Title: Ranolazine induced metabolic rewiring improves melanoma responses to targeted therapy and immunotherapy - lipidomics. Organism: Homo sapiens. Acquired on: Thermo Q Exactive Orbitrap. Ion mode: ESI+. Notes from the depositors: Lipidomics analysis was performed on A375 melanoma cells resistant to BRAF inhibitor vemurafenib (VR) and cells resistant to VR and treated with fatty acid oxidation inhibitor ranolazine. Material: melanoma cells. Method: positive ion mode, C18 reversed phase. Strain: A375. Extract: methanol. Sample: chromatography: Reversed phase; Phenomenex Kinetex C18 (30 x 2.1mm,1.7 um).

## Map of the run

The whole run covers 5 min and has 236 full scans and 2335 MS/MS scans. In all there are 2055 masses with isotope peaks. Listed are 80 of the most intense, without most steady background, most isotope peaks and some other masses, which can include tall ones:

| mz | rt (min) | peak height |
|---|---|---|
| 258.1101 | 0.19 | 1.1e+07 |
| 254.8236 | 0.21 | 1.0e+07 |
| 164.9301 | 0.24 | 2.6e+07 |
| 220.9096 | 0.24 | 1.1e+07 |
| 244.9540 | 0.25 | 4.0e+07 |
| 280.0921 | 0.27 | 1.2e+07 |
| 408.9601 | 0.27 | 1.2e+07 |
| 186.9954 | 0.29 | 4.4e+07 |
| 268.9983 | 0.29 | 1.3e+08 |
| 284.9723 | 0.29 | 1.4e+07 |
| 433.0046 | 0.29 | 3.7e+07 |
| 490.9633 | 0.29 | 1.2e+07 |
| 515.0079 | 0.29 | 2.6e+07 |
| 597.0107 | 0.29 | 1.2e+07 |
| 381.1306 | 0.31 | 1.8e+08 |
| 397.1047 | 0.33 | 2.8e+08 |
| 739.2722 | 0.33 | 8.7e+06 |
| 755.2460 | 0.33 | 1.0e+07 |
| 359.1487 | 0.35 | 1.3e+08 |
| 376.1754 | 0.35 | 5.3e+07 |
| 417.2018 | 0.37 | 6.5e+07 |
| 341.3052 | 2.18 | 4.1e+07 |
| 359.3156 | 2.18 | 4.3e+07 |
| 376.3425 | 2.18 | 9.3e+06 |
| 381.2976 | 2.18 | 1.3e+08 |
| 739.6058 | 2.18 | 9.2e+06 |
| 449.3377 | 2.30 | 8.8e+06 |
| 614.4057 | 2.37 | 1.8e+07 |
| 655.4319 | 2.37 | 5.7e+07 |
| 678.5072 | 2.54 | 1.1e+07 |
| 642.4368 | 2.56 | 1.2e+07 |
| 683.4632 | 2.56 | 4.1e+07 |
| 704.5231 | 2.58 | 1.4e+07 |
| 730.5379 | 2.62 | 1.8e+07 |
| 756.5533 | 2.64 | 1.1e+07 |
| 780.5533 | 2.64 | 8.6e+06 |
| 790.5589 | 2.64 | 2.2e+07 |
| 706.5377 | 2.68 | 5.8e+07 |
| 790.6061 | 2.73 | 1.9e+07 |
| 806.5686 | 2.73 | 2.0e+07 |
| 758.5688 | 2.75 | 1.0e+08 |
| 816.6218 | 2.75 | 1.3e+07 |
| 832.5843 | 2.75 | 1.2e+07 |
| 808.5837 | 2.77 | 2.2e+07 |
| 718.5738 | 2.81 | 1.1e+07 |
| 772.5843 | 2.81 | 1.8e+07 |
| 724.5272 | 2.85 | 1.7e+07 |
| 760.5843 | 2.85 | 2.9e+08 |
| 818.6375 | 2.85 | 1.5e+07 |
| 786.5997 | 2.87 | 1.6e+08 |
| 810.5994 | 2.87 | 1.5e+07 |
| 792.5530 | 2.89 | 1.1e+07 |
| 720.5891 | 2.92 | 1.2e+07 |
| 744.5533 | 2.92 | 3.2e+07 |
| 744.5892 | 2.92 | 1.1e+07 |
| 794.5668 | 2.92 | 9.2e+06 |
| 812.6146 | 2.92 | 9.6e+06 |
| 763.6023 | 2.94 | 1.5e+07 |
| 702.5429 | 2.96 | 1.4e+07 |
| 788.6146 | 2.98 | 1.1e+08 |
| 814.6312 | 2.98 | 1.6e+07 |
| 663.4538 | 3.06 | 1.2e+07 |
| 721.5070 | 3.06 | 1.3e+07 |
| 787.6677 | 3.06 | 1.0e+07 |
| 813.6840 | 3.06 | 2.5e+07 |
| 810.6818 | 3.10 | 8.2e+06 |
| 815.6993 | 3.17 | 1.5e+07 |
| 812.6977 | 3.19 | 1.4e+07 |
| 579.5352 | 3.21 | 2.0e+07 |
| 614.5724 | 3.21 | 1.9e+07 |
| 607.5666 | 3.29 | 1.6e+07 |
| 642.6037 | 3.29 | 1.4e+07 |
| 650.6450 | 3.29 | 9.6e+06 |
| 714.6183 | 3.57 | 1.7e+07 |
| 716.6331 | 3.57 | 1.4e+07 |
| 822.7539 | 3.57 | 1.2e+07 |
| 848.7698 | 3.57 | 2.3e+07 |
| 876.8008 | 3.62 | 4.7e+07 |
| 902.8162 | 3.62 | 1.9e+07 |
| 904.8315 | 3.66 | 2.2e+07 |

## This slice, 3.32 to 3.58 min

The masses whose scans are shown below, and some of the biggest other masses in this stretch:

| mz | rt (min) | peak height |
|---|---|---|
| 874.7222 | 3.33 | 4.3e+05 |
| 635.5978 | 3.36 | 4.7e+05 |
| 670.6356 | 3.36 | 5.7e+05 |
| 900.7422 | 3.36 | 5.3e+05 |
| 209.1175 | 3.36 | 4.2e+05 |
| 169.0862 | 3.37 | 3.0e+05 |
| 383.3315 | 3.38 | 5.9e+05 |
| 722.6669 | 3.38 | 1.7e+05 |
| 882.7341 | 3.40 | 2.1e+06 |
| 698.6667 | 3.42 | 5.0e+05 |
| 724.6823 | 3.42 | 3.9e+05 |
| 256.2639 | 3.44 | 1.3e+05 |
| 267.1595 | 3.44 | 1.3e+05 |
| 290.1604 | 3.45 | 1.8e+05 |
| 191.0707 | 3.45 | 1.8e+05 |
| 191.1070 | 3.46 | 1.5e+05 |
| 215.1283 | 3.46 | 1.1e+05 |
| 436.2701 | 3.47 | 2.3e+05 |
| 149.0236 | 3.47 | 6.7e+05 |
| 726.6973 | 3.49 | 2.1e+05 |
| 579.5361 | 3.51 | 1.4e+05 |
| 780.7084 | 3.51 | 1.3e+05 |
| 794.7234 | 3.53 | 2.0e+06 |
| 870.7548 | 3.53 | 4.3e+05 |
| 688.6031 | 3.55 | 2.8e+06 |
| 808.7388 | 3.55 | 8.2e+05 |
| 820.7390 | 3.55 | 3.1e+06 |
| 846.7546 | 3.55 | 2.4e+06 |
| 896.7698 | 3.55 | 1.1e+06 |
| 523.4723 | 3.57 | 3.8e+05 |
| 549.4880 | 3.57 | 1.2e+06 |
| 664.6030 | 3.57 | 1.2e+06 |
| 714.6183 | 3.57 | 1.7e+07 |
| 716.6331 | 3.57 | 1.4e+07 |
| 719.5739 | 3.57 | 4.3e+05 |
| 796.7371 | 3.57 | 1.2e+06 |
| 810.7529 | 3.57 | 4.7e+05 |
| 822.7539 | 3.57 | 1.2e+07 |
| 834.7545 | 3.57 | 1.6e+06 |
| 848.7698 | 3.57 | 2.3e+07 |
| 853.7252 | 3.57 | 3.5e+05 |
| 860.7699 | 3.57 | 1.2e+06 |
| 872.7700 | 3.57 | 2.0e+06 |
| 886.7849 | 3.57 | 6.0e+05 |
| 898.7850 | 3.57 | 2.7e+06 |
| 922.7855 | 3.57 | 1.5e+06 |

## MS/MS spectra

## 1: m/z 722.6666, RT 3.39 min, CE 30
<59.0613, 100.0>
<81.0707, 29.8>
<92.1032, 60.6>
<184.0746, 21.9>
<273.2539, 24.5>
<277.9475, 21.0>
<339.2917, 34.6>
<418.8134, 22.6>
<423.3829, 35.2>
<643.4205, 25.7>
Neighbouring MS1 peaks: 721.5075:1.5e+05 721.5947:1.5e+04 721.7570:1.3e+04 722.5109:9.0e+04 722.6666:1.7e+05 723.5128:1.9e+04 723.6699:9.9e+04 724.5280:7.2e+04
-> Assigned product ions: 339.2917 C21H39O3+, 81.0707 C6H9+. Tentative composition C45H88NO5+. Much of the strong signal is not assigned to this ion.

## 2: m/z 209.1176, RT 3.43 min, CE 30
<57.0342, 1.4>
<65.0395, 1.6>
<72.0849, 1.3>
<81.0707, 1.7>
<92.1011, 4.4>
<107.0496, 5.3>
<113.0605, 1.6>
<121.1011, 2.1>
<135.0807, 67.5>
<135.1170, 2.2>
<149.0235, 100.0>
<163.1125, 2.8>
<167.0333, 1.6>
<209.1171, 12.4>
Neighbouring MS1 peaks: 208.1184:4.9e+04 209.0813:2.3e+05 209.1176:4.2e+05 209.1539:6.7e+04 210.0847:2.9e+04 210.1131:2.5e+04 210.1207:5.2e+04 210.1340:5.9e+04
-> Peaks explained: 135.0807 C9H11O+, 107.0496 C7H7O+. Composition C12H17O3+; not identified further. Possibly formed in the source. Much of the strong signal is not assigned to this ion.

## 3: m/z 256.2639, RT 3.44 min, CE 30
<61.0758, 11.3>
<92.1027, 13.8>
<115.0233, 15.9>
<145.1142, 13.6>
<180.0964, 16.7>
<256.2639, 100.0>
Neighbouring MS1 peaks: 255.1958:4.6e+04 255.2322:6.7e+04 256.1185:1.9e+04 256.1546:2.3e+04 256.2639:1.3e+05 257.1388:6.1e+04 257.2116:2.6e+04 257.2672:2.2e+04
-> Tentative composition C16H34NO+.

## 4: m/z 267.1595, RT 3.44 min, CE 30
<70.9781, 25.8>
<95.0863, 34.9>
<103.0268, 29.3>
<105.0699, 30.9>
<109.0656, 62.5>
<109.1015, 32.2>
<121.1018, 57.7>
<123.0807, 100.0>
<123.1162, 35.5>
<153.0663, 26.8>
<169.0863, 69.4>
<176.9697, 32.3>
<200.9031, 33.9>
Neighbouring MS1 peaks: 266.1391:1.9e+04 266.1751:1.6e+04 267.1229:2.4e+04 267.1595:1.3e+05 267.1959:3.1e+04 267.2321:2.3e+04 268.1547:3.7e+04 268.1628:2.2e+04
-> Precursor loses C6H10O4 to 121.1018. Peaks explained: 169.0863 C9H13O3+, 123.0807 C8H11O+, 109.0656 C7H9O+. Tentative composition C15H23O4+. (p = 0.88)

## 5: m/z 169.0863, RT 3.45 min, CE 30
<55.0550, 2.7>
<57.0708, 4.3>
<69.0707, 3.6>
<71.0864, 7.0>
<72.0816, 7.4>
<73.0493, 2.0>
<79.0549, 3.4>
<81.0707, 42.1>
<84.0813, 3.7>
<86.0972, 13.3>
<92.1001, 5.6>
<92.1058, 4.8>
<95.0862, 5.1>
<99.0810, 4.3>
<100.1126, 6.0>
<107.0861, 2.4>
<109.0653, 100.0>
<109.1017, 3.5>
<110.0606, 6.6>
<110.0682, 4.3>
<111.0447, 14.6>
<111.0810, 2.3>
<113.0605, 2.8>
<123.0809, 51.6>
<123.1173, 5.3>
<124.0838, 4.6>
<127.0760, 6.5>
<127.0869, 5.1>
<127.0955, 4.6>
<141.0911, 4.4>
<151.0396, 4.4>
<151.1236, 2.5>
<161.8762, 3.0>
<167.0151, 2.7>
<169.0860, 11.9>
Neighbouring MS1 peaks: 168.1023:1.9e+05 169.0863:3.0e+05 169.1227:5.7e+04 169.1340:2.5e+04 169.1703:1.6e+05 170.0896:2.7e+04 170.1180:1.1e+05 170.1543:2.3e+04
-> Precursor loses CH2O2 to 123.0809, C2H4O2 to 109.0653. Fragments with one fitting formula: 123.0809 C8H11O+, 111.0447 C6H7O2+, 109.0653 C7H9O+, 81.0707 C6H9+, 71.0864 C5H11+. The spectrum may be mixed.

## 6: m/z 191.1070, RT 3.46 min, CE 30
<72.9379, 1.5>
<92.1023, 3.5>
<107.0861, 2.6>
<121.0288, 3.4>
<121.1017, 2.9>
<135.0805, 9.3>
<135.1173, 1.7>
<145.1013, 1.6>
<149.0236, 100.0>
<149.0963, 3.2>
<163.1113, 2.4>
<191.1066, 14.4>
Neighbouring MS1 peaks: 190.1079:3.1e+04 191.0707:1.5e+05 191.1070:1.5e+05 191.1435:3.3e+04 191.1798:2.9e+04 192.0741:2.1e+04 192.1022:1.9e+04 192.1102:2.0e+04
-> Composition C12H15O2+; not identified further. Another ion of the same compound would help confirm this. Much of the strong signal is not assigned to this ion. The spectrum may be mixed.

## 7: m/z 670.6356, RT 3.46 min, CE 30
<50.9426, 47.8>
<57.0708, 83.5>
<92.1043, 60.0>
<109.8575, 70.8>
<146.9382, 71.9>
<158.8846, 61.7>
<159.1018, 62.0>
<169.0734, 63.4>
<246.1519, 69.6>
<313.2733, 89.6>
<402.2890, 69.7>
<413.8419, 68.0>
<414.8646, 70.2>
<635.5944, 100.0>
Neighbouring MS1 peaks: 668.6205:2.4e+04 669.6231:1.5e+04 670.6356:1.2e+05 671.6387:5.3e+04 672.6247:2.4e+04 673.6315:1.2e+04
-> Assigned ions: 159.1018 C8H15O3+, 57.0708 C4H9+. Tentative composition C41H84NO5+. Much of the strong signal is not assigned to this ion.

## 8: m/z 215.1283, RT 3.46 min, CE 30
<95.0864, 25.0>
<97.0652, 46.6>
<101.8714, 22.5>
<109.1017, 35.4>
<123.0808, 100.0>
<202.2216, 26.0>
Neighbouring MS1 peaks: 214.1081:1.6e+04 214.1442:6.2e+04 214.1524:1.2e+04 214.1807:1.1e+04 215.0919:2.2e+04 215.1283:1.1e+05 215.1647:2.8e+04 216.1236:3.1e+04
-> Assigned ions: 123.0808 C8H11O+, 109.1017 C8H13+, 97.0652 C6H9O+, 95.0864 C7H11+. Tentative composition C11H19O4+. (p = 0.72).
Ranked candidates for C11H18O4 [M+H]+: 6% COC1OC2(C)CC3CCCCC31OO2; 4% 2-((1S)-1-Hydroxypentyl)-4-methoxy-2,3-dihydropyran-6-one, CCCCC(O)C1CC(OC)=CC(=O)O1; 90% none of these

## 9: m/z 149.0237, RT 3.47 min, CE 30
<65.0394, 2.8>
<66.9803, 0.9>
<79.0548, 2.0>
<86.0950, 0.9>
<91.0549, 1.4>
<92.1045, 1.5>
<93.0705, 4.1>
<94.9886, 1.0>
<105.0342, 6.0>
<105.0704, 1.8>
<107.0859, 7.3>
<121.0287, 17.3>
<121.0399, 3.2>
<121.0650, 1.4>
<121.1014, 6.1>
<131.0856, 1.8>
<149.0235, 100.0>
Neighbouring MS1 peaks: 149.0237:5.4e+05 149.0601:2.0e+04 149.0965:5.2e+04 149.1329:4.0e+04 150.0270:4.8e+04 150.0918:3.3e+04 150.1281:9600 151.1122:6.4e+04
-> Precursor loses CO to 121.0287, CO2 to 105.0342. Assigned product ions: 121.0287 C7H5O2+, 105.0342 C7H5O+, 65.0394 C5H5+. Composition C8H5O3+; not identified further.

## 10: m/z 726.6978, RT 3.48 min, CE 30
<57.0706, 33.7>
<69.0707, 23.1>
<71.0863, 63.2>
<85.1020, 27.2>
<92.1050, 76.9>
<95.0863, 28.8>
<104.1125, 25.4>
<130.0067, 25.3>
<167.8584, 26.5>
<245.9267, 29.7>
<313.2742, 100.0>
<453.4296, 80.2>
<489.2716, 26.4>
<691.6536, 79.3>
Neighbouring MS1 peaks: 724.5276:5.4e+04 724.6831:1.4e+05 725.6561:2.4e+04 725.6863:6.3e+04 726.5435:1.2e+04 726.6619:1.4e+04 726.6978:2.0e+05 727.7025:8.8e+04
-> Assigned ions: 313.2742 C19H37O3+, 71.0863 C5H11+, 57.0706 C4H9+. Tentative composition C45H92NO5+.

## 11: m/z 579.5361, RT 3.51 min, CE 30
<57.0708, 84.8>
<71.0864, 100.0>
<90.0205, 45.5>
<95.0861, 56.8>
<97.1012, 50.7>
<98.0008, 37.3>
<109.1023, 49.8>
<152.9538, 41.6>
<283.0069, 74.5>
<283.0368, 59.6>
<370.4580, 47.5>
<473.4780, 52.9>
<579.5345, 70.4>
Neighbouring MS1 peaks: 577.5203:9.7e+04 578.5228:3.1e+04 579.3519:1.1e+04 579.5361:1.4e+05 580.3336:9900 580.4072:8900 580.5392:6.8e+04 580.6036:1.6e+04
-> Assigned ions: 97.1012 C7H13+, 95.0861 C7H11+, 71.0864 C5H11+, 57.0708 C4H9+. Tentative composition C37H71O4+.

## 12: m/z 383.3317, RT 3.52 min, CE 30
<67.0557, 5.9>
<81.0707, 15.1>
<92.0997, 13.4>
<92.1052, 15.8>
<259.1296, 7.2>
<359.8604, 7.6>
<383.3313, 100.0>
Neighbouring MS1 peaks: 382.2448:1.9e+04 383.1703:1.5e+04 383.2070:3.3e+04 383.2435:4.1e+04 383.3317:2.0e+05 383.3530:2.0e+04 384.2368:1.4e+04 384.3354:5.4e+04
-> Tentative composition C27H43O+. This scan alone may not settle the call.

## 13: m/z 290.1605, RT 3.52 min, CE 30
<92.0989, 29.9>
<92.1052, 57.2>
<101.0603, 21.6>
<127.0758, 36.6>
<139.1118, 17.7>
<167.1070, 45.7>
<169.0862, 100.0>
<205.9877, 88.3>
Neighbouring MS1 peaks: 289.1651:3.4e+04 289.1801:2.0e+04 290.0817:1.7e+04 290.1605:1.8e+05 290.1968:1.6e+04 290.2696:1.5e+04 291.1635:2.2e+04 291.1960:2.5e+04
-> Tentative composition C13H24NO6+. The call may need more than this one scan. (p = 0.72)

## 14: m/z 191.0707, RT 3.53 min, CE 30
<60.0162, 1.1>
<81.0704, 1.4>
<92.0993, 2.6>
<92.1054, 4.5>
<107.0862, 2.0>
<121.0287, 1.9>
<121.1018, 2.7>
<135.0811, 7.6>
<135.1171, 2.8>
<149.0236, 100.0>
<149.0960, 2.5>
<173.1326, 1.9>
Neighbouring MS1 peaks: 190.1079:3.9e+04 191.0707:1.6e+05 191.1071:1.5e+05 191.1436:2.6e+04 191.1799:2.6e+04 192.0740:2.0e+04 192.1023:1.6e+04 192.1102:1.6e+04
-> Assigned product ions: 149.0236 C8H5O3+, 135.0811 C9H11O+. Composition C11H11O3+; not identified further. (p = 0.96).
Ranked candidates for C11H12O4 [M+H-H2O]+: 24% 2-propoxycarbonylbenzoic acid, CCCOC(=O)c1ccccc1C(=O)O; 76% none of these

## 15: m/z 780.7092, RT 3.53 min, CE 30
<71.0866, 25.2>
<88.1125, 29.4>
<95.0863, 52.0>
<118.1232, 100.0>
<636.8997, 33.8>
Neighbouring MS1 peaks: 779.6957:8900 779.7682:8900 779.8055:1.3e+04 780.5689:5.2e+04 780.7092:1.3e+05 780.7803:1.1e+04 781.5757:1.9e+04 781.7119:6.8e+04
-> Assigned product ions: 118.1232 C6H16NO+, 95.0863 C7H11+, 88.1125 C5H14N+, 71.0866 C5H11+. Tentative composition C48H94NO6+. (p = 0.52)

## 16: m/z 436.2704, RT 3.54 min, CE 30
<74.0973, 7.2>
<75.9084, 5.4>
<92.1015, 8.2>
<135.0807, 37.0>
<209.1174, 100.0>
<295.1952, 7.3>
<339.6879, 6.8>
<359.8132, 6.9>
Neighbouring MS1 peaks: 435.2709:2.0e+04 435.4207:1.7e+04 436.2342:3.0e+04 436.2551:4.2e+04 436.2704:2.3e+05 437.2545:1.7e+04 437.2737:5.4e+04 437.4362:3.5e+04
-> Peaks explained: 209.1174 C12H17O3+, 135.0807 C9H11O+. Likely CC(C)OCC(O)COc1ccc(C(C)(C)c2ccc(OCC(O)CO)cc2)cc1 (C24H34O6, [M+NH4]+). (p = 0.76). Class: Benzene and substituted derivatives.
Ranked candidates for C24H34O6 [M+NH4]+: 76% CC(C)OCC(O)COc1ccc(C(C)(C)c2ccc(OCC(O)CO)cc2)cc1; 24% none of these

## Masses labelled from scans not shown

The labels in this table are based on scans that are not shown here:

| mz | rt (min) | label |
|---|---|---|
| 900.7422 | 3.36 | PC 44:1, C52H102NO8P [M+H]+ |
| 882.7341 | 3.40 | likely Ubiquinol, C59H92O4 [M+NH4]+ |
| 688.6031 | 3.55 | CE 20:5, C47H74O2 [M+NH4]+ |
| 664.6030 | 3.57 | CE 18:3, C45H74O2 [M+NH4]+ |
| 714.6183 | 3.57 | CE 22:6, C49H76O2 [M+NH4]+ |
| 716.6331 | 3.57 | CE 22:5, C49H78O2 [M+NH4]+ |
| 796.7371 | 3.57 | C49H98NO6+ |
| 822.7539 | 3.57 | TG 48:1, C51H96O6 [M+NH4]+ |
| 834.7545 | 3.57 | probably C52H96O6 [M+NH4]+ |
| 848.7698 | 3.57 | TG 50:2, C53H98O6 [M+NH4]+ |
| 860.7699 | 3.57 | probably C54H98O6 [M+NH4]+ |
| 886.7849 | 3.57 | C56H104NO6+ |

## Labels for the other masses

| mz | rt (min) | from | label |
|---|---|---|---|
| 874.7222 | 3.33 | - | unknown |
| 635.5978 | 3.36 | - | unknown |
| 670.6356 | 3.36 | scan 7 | tentatively C41H84NO5+ (the spectrum may be mixed) |
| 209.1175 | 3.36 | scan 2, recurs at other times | probably C12H17O3+ (the spectrum may be mixed) (perhaps background, or a peak's tail) |
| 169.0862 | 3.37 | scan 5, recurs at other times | unknown (perhaps background, or a peak's tail) |
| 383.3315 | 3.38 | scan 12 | tentatively C27H43O+ |
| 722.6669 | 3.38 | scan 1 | tentatively C45H88NO5+ (the spectrum may be mixed) |
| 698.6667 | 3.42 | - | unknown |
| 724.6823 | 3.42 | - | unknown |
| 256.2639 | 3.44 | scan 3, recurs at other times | tentatively C16H34NO+ (perhaps background, or a peak's tail) |
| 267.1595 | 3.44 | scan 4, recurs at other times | tentatively C15H23O4+ (perhaps background, or a peak's tail) |
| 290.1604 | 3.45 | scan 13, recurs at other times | tentatively C13H24NO6+ (perhaps background, or a peak's tail) |
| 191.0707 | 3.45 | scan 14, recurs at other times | C11H11O3+ (perhaps background, or a peak's tail) |
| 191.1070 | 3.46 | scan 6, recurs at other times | probably C12H15O2+ (the spectrum may be mixed) (perhaps background, or a peak's tail) |
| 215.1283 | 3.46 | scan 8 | tentatively C11H19O4+ |
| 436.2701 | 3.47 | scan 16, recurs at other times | likely CC(C)OCC(O)COc1ccc(C(C)(C)c2ccc(OCC(O)CO)cc2)cc1, C24H34O6 [M+NH4]+, usually a lab contaminant (perhaps background, or a peak's tail) |
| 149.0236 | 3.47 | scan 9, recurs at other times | probably C8H5O3+ (perhaps background, or a peak's tail) |
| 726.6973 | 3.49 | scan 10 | tentatively C45H92NO5+ |
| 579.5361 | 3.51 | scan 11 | tentatively C37H71O4+ |
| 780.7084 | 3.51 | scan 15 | tentatively C48H94NO6+ |
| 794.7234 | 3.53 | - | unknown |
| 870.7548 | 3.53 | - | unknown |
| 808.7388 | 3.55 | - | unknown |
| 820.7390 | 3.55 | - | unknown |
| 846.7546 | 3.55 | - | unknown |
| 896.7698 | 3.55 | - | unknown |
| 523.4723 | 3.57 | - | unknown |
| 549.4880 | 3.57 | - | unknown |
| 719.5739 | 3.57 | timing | probably [M+Na]+ of the molecule that gives 714.6183 (CE 22:6) |
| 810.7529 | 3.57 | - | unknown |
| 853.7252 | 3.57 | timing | probably [M+Na]+ of the molecule that gives 848.7698 (TG 50:2) |
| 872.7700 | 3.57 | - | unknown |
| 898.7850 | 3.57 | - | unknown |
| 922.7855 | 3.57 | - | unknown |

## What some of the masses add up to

- At 3.57 min, 2 masses probably come from one molecule, TG 50:2 (C53H98O6): 848.7698 [M+NH4]+ and 853.7252 [M+Na]+.
- At 3.57 min, 2 masses probably come from one molecule, CE 22:6 (C49H76O2): 714.6183 [M+NH4]+ and 719.5739 [M+Na]+.